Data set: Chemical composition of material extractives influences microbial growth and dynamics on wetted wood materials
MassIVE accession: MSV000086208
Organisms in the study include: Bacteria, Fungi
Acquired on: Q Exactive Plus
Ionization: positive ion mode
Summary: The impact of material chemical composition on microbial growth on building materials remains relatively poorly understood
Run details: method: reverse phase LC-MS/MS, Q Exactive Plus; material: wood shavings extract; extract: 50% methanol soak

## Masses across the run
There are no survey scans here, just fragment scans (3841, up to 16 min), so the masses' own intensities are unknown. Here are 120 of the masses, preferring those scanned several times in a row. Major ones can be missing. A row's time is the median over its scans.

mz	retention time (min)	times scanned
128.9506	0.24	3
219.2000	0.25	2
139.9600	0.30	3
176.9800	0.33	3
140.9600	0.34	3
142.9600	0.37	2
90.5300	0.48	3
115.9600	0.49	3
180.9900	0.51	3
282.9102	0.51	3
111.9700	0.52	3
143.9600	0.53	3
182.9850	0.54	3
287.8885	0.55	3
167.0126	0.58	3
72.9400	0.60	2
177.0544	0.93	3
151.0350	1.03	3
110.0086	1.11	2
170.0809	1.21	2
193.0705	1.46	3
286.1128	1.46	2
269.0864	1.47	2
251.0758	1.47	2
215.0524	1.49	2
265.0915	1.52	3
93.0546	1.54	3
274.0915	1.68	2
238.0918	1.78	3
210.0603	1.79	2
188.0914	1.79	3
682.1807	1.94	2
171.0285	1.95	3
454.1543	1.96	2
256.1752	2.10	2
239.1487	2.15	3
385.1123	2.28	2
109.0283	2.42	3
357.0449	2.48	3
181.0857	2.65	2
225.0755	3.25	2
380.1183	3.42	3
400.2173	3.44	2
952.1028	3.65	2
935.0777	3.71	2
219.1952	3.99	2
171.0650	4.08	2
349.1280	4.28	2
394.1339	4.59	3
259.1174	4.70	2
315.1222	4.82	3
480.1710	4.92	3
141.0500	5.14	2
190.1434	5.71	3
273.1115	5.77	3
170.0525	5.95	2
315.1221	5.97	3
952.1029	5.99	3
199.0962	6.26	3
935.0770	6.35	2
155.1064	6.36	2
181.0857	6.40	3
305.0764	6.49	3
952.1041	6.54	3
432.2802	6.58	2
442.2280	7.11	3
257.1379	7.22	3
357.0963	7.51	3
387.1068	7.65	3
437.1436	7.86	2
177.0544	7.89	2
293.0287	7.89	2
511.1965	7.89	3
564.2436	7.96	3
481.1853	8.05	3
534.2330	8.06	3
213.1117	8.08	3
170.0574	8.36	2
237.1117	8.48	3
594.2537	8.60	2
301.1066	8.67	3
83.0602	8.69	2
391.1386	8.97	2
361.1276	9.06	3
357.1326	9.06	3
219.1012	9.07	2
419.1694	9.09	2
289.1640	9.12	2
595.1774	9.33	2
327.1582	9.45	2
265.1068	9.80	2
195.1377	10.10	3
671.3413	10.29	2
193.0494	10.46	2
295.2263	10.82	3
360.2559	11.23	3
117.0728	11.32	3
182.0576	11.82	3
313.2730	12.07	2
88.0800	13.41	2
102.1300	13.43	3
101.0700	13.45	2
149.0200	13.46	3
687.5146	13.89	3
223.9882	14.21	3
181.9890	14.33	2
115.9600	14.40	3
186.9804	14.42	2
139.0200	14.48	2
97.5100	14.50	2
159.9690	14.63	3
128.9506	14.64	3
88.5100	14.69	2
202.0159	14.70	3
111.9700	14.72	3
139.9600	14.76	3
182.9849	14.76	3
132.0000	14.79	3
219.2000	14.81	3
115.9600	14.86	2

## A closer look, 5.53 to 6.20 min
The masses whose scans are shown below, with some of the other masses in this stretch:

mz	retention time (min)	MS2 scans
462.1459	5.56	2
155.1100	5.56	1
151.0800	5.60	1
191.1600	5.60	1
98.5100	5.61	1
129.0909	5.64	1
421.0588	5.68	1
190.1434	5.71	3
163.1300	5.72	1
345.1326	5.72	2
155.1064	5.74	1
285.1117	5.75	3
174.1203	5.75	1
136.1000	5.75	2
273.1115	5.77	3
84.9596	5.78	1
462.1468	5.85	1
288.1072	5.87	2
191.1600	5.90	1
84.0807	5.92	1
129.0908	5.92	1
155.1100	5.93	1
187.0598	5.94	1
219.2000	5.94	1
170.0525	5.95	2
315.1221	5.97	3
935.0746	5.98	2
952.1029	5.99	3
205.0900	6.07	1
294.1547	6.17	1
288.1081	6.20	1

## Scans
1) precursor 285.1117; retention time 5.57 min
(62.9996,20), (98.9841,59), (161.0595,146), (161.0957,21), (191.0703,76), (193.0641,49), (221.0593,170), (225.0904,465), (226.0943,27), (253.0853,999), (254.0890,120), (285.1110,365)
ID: The ion is C17H17O4+. Estimated probability 1.00.
Peaks: 285.1110: C17H17O4+ (precursor) | 253.0853: C16H13O3+ loss of CH4O | 225.0904: C15H13O2+ loss of C2H4O2 | 221.0593: C15H9O2+ | 193.0641: C14H9O+ loss of C3H8O3 | 191.0703: C11H11O3+ loss of C6H6O | 161.0595: C10H9O2+

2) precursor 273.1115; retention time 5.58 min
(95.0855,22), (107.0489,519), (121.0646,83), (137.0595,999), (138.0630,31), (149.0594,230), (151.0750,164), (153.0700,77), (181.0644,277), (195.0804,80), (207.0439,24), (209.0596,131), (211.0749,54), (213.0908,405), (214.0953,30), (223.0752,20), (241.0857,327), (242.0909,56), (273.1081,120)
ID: Level 3: related to the [M+H]+ ion of Rhapontigenin, COc1ccc(C=Cc2cc(O)cc(O)c2)cc1O, with +CH2 (+14.0157 Da). Ion C16H17O4+, neutral C16H16O4. The formula is firmer than the structure.
Peaks: 241.0857: C15H13O3+ loss of CH4O | 223.0752: C15H11O2+ | 213.0908: C14H13O2+ loss of C2H4O2 | 209.0596: C14H9O2+ | 195.0804: C14H11O+ loss of C2H6O3 | 181.0644: C13H9O+ loss of C3H8O3 | 153.0700: C12H9+ | 151.0750: C9H11O2+ | 149.0594: C9H9O2+ | 137.0595: C8H9O2+ | 121.0646: C8H9O+ | 107.0489: C7H7O+ | 95.0855: C7H11+

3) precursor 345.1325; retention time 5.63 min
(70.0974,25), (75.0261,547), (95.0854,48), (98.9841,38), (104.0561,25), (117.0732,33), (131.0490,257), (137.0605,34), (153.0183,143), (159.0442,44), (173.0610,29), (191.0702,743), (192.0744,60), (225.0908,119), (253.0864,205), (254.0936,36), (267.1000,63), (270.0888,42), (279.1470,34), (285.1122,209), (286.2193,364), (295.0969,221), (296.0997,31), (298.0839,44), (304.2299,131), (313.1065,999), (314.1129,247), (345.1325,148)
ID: Ion formula probably C19H21O6+. Estimated probability 0.75.
Peaks: 345.1325: C19H21O6+ (precursor) | 313.1065: C18H17O5+ loss of CH4O | 295.0969: C18H15O4+ | 285.1122: C17H17O4+ loss of C2H4O2 | 267.1000: C17H15O3+ loss of C2H6O3 | 253.0864: C16H13O3+ loss of C3H8O3 | 225.0908: C15H13O2+ | 191.0702: C11H11O3+ | 159.0442: C10H7O2+ | 153.0183: C7H5O4+ | 131.0490: C9H7O+ | 95.0854: C7H11+

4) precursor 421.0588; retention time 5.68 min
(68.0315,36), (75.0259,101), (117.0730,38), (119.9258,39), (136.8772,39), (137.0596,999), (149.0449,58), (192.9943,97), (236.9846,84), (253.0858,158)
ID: Precursor ion composition C19H17O9S+; no structure assigned.
Peaks: 253.0858: C16H13O3+ | 192.9943: C9H5O3S+ | 149.0449: C5H9O5+ | 137.0596: C8H9O2+ | 75.0259: C3H7S+

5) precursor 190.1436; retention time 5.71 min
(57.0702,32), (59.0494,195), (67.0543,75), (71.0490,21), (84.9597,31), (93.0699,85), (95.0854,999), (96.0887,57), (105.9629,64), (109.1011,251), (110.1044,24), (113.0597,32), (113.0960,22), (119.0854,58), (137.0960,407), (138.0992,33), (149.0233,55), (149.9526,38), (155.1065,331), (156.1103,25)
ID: Ion C9H20NO3+, likely [M+NH4]+ of C9H16O3; structure open. Estimated probability 0.98.
Peaks: 155.1065: C9H15O2+ loss of H2O + NH3 | 137.0960: C9H13O+ loss of 2 H2O + NH3 | 119.0854: C9H11+ | 109.1011: C8H13+ | 95.0854: C7H11+ | 93.0699: C7H9+ | 67.0543: C5H7+ | 59.0494: C3H7O+

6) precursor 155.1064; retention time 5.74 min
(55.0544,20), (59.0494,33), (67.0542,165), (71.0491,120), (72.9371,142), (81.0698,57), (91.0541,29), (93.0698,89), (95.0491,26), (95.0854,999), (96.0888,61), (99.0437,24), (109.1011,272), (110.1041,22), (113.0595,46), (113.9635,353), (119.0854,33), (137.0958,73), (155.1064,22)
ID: Comes out with scan 5, and together they fit one molecule, C9H16O3, as [M+NH4]+ there and [M+H-H2O]+ here. So this ion is probably C9H15O2+.
Peaks: 155.1064: C9H15O2+ (precursor) | 137.0958: C9H13O+ loss of H2O | 113.0595: C6H9O2+ loss of C3H6 | 109.1011: C8H13+ loss of CH2O2 | 95.0854: C7H11+ loss of C2H4O2 | 93.0698: C7H9+ loss of C2H6O2 | 81.0698: C6H9+ loss of C3H6O2 | 71.0491: C4H7O+ loss of C5H8O | 67.0542: C5H7+ loss of C4H8O2

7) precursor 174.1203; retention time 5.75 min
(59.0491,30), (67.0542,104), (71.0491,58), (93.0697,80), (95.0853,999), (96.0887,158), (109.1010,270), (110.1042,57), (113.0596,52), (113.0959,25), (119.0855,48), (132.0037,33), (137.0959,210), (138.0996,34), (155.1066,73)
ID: Ion C9H17O3+, likely [M+H]+ of C9H16O3; structure open. What was isolated is the M+1 isotope of that ion. Estimated probability 0.88.

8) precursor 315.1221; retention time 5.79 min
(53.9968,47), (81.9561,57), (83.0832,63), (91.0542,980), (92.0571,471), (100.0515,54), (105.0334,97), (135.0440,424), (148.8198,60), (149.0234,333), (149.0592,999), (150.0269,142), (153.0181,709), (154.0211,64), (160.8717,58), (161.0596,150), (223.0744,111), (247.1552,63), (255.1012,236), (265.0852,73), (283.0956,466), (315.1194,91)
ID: Ion C18H19O5+, likely [M+H]+ of C18H18O5; structure open. Estimated probability 0.92.
Peaks: 315.1194: C18H19O5+ (precursor) | 283.0956: C17H15O4+ loss of CH4O | 265.0852: C17H13O3+ | 255.1012: C16H15O3+ loss of C2H4O2 | 223.0744: C15H11O2+ loss of C3H8O3 | 161.0596: C10H9O2+ | 153.0181: C7H5O4+ | 149.0592: C9H9O2+ | 149.0234: C8H5O3+ | 135.0440: C8H7O2+ | 105.0334: C7H5O+ | 91.0542: C7H7+

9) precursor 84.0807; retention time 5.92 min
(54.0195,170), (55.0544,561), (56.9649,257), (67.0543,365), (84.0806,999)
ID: The ion is C5H10N+. Estimated probability 1.00.
Peaks: 84.0806: C5H10N+ (precursor) | 67.0543: C5H7+ loss of NH3 | 55.0544: C4H7+ loss of CH3N

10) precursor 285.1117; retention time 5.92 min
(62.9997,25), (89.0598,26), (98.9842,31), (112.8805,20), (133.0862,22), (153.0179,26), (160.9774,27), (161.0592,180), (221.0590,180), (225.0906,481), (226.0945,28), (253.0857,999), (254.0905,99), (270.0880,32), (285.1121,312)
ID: The ion is C17H17O4+. Estimated probability 1.00.
Peaks: 285.1121: C17H17O4+ (precursor) | 253.0857: C16H13O3+ loss of CH4O | 225.0906: C15H13O2+ loss of C2H4O2 | 221.0590: C15H9O2+ | 161.0592: C10H9O2+

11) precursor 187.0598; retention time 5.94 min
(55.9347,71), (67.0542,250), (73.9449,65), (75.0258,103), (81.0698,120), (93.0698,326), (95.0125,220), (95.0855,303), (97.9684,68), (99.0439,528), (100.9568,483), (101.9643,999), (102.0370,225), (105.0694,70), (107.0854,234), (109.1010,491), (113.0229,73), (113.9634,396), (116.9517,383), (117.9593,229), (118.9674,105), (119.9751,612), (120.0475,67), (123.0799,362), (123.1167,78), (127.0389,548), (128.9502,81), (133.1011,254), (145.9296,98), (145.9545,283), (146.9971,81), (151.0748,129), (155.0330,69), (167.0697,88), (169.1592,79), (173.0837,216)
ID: Ion C8H11O5+, likely [M+H]+ of C8H10O5; structure open. Some main peaks are unassigned, so the spectrum may be mixed.

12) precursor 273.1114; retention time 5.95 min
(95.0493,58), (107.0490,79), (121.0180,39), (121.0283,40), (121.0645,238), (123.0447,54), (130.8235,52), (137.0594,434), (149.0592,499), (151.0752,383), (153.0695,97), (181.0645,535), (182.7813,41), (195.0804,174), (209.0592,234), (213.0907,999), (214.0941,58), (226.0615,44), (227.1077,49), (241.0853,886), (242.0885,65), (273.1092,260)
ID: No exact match. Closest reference: Rhapontigenin, COc1ccc(C=Cc2cc(O)cc(O)c2)cc1O ([M+H]+ 259.0965), shifted by +14.0157 (+CH2). Formula C16H16O4, [M+H]+. Treat the relationship as a lead only.
Peaks: 273.1092: C16H17O4+ (precursor) | 241.0853: C15H13O3+ loss of CH4O | 227.1077: C15H15O2+ loss of CH2O2 | 213.0907: C14H13O2+ loss of C2H4O2 | 209.0592: C14H9O2+ | 195.0804: C14H11O+ loss of C2H6O3 | 181.0645: C13H9O+ loss of C3H8O3 | 153.0695: C12H9+ | 151.0752: C9H11O2+ | 149.0592: C9H9O2+ | 137.0594: C8H9O2+ | 123.0447: C7H7O2+ | 121.0645: C8H9O+ | 121.0283: C7H5O2+ | 107.0490: C7H7O+ | 95.0493: C6H7O+

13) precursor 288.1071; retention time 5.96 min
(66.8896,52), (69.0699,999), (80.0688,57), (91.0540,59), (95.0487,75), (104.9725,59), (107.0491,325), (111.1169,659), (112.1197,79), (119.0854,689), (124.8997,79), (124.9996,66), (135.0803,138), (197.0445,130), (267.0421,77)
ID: Ion formula probably C12H18NO7+. Estimated probability 0.53.
Peaks: 197.0445: C9H9O5+ loss of C3H9NO2 | 135.0803: C9H11O+ | 119.0854: C9H11+ | 111.1169: C8H15+ | 107.0491: C7H7O+ | 95.0487: C6H7O+ | 91.0540: C7H7+ | 69.0699: C5H9+

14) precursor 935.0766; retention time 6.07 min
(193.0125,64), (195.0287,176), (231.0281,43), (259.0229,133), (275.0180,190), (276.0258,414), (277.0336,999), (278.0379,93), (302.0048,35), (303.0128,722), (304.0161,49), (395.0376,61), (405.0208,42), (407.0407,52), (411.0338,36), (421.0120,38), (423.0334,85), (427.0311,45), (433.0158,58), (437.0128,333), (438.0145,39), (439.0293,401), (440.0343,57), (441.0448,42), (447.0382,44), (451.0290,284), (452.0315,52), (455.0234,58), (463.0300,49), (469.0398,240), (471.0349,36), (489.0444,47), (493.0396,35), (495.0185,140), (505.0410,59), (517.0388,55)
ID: Tentatively Castalagin, O=C1OCC2OC(=O)c3cc(O)c(O)c(O)c3-c3c(O)c(O)c(O)c4c3C(=O)OC(C2OC(=O)c2cc(O)c(O)c(O)c2-c2c1cc(O)c(O)c2O)C1OC(=O)c2c-4c(O)c(O)c(O)c2C1O or a related isomer (C41H26O26, [M+H]+). Estimated probability 0.52. Likely class: Tannins.
Peaks: 505.0410: C25H13O12+ | 489.0444: C25H13O11+ | 469.0398: C22H13O12+ | 455.0234: C21H11O12+ | 441.0448: C21H13O11+ | 439.0293: C21H11O11+ | 427.0311: C20H11O11+ | 423.0334: C21H11O10+ | 407.0407: C21H11O9+ | 395.0376: C20H11O9+ | 277.0336: C13H9O7+ | 276.0258: C13H8O7+• | 275.0180: C13H7O7+ | 259.0229: C13H7O6+ | 231.0281: C12H7O5+ | 195.0287: C9H7O5+ | 193.0125: C9H5O5+
Chance of each structure for C41H26O26 [M+H]+: 38% Castalagin, O=C1OCC2OC(=O)c3cc(O)c(O)c(O)c3-c3c(O)c(O)c(O)c4c3C(=O)OC(C2OC(=O)c2cc(O)c(O)c(O)c2-c2c1cc(O)c(O)c2O)C1OC(=O)c2c-4c(O)c(O)c(O)c2C1O | 6% O=C1OCC2OC(=O)c3cc(O)c(O)c(O)c3-c3c(O)c(O)c(O)c4c3C(=O)OC(C2OC(=O)c2cc(O)c(O)c(O)c2-c2cc1c(O)c(O)c2O)C1OC(=O)c2c-4c(O)c(O)c(O)c2C1O | 4% O=C1OC2C(COC(=O)c3cc(O)c(O)c(O)c3-c3cc1c(O)c(O)c3O)OC(=O)c1cc(O)c(O)c(O)c1-c1c(O)c(O)c(O)c3c1C(=O)OC2C1OC(=O)c2c-3c(O)c(O)c(O)c2C1O | 52% not listed

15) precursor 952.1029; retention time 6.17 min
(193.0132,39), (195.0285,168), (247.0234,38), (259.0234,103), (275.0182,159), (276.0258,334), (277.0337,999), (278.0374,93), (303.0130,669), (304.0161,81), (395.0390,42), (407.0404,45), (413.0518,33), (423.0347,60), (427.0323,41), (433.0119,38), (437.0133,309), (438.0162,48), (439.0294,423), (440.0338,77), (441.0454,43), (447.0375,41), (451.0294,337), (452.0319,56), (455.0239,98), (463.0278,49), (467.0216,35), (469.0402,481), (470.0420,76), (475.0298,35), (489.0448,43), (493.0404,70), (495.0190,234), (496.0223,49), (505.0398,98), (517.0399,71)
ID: Appears at about the same time as scan 14, and the two masses fit one molecule, C41H26O26, as [M+H]+ there and [M+NH4]+ here. The ion is then C41H30NO26+.
Peaks: 505.0398: C25H13O12+ | 493.0404: C24H13O12+ | 489.0448: C25H13O11+ | 469.0402: C22H13O12+ | 455.0239: C21H11O12+ | 441.0454: C21H13O11+ | 439.0294: C21H11O11+ | 423.0347: C21H11O10+ | 407.0404: C21H11O9+ | 395.0390: C20H11O9+ | 277.0337: C13H9O7+ | 276.0258: C13H8O7+• | 275.0182: C13H7O7+ | 259.0234: C13H7O6+ | 195.0285: C9H7O5+
Chance of each structure for C41H26O26 [M+NH4]+: 18% Castalagin, O=C1OCC2OC(=O)c3cc(O)c(O)c(O)c3-c3c(O)c(O)c(O)c4c3C(=O)OC(C2OC(=O)c2cc(O)c(O)c(O)c2-c2c1cc(O)c(O)c2O)C1OC(=O)c2c-4c(O)c(O)c(O)c2C1O | 4% O=C1OC2C(COC(=O)c3cc(O)c(O)c(O)c3-c3cc1c(O)c(O)c3O)OC(=O)c1cc(O)c(O)c(O)c1-c1c(O)c(O)c(O)c3c1C(=O)OC2C1OC(=O)c2c-3c(O)c(O)c(O)c2C1O | 3% O=C1OCC2OC(=O)c3cc(O)c(O)c(O)c3-c3c(O)c(O)c(O)c4c3C(=O)OC(C2OC(=O)c2cc(O)c(O)c(O)c2-c2cc1c(O)c(O)c2O)C1OC(=O)c2c-4c(O)c(O)c(O)c2C1O | 75% not listed

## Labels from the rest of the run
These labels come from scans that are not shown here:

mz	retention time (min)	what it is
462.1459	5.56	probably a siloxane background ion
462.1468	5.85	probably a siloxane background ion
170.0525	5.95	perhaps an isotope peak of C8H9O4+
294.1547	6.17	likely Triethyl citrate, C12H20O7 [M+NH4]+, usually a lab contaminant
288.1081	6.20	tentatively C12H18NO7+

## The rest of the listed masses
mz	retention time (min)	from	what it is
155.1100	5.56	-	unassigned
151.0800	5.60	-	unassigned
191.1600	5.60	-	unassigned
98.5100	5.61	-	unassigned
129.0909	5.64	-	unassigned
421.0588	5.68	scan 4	C19H17O9S+
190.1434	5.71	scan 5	probably C9H16O3 [M+NH4]+
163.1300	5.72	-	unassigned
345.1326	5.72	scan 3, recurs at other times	tentatively C19H21O6+ (perhaps background, or a peak's tail)
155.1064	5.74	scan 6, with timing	probably [M+H-H2O]+ of the molecule that gives 190.1434 (C9H16O3)
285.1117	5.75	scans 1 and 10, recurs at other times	C17H17O4+ (perhaps background, or a peak's tail)
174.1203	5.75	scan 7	perhaps an isotope peak of C9H17O3+
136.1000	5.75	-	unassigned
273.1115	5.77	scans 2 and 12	probably C16H16O4 [M+H]+
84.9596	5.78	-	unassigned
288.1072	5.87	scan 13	tentatively C12H18NO7+
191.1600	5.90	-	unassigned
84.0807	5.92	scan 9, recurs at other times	C5H10N+ (perhaps background, or a peak's tail)
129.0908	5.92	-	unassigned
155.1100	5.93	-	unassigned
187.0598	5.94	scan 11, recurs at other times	probably C8H10O5 [M+H]+ (the spectrum may be mixed) (perhaps background, or a peak's tail)
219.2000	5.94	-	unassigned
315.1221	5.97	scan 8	probably C18H18O5 [M+H]+
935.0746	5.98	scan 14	tentatively Castalagin or an isomer, C41H26O26 [M+H]+
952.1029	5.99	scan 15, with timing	probably [M+NH4]+ of the molecule that gives 935.0746 (tentatively Castalagin or an isomer)
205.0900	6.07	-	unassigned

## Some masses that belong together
- At 5.71 min, 2 masses probably come from one molecule, C9H16O3: 190.1434 [M+NH4]+ and 155.1064 [M+H-H2O]+.
- At 5.98 min, 2 masses probably come from one molecule, tentatively Castalagin or an isomer (C41H26O26): 935.0746 [M+H]+ and 952.1029 [M+NH4]+.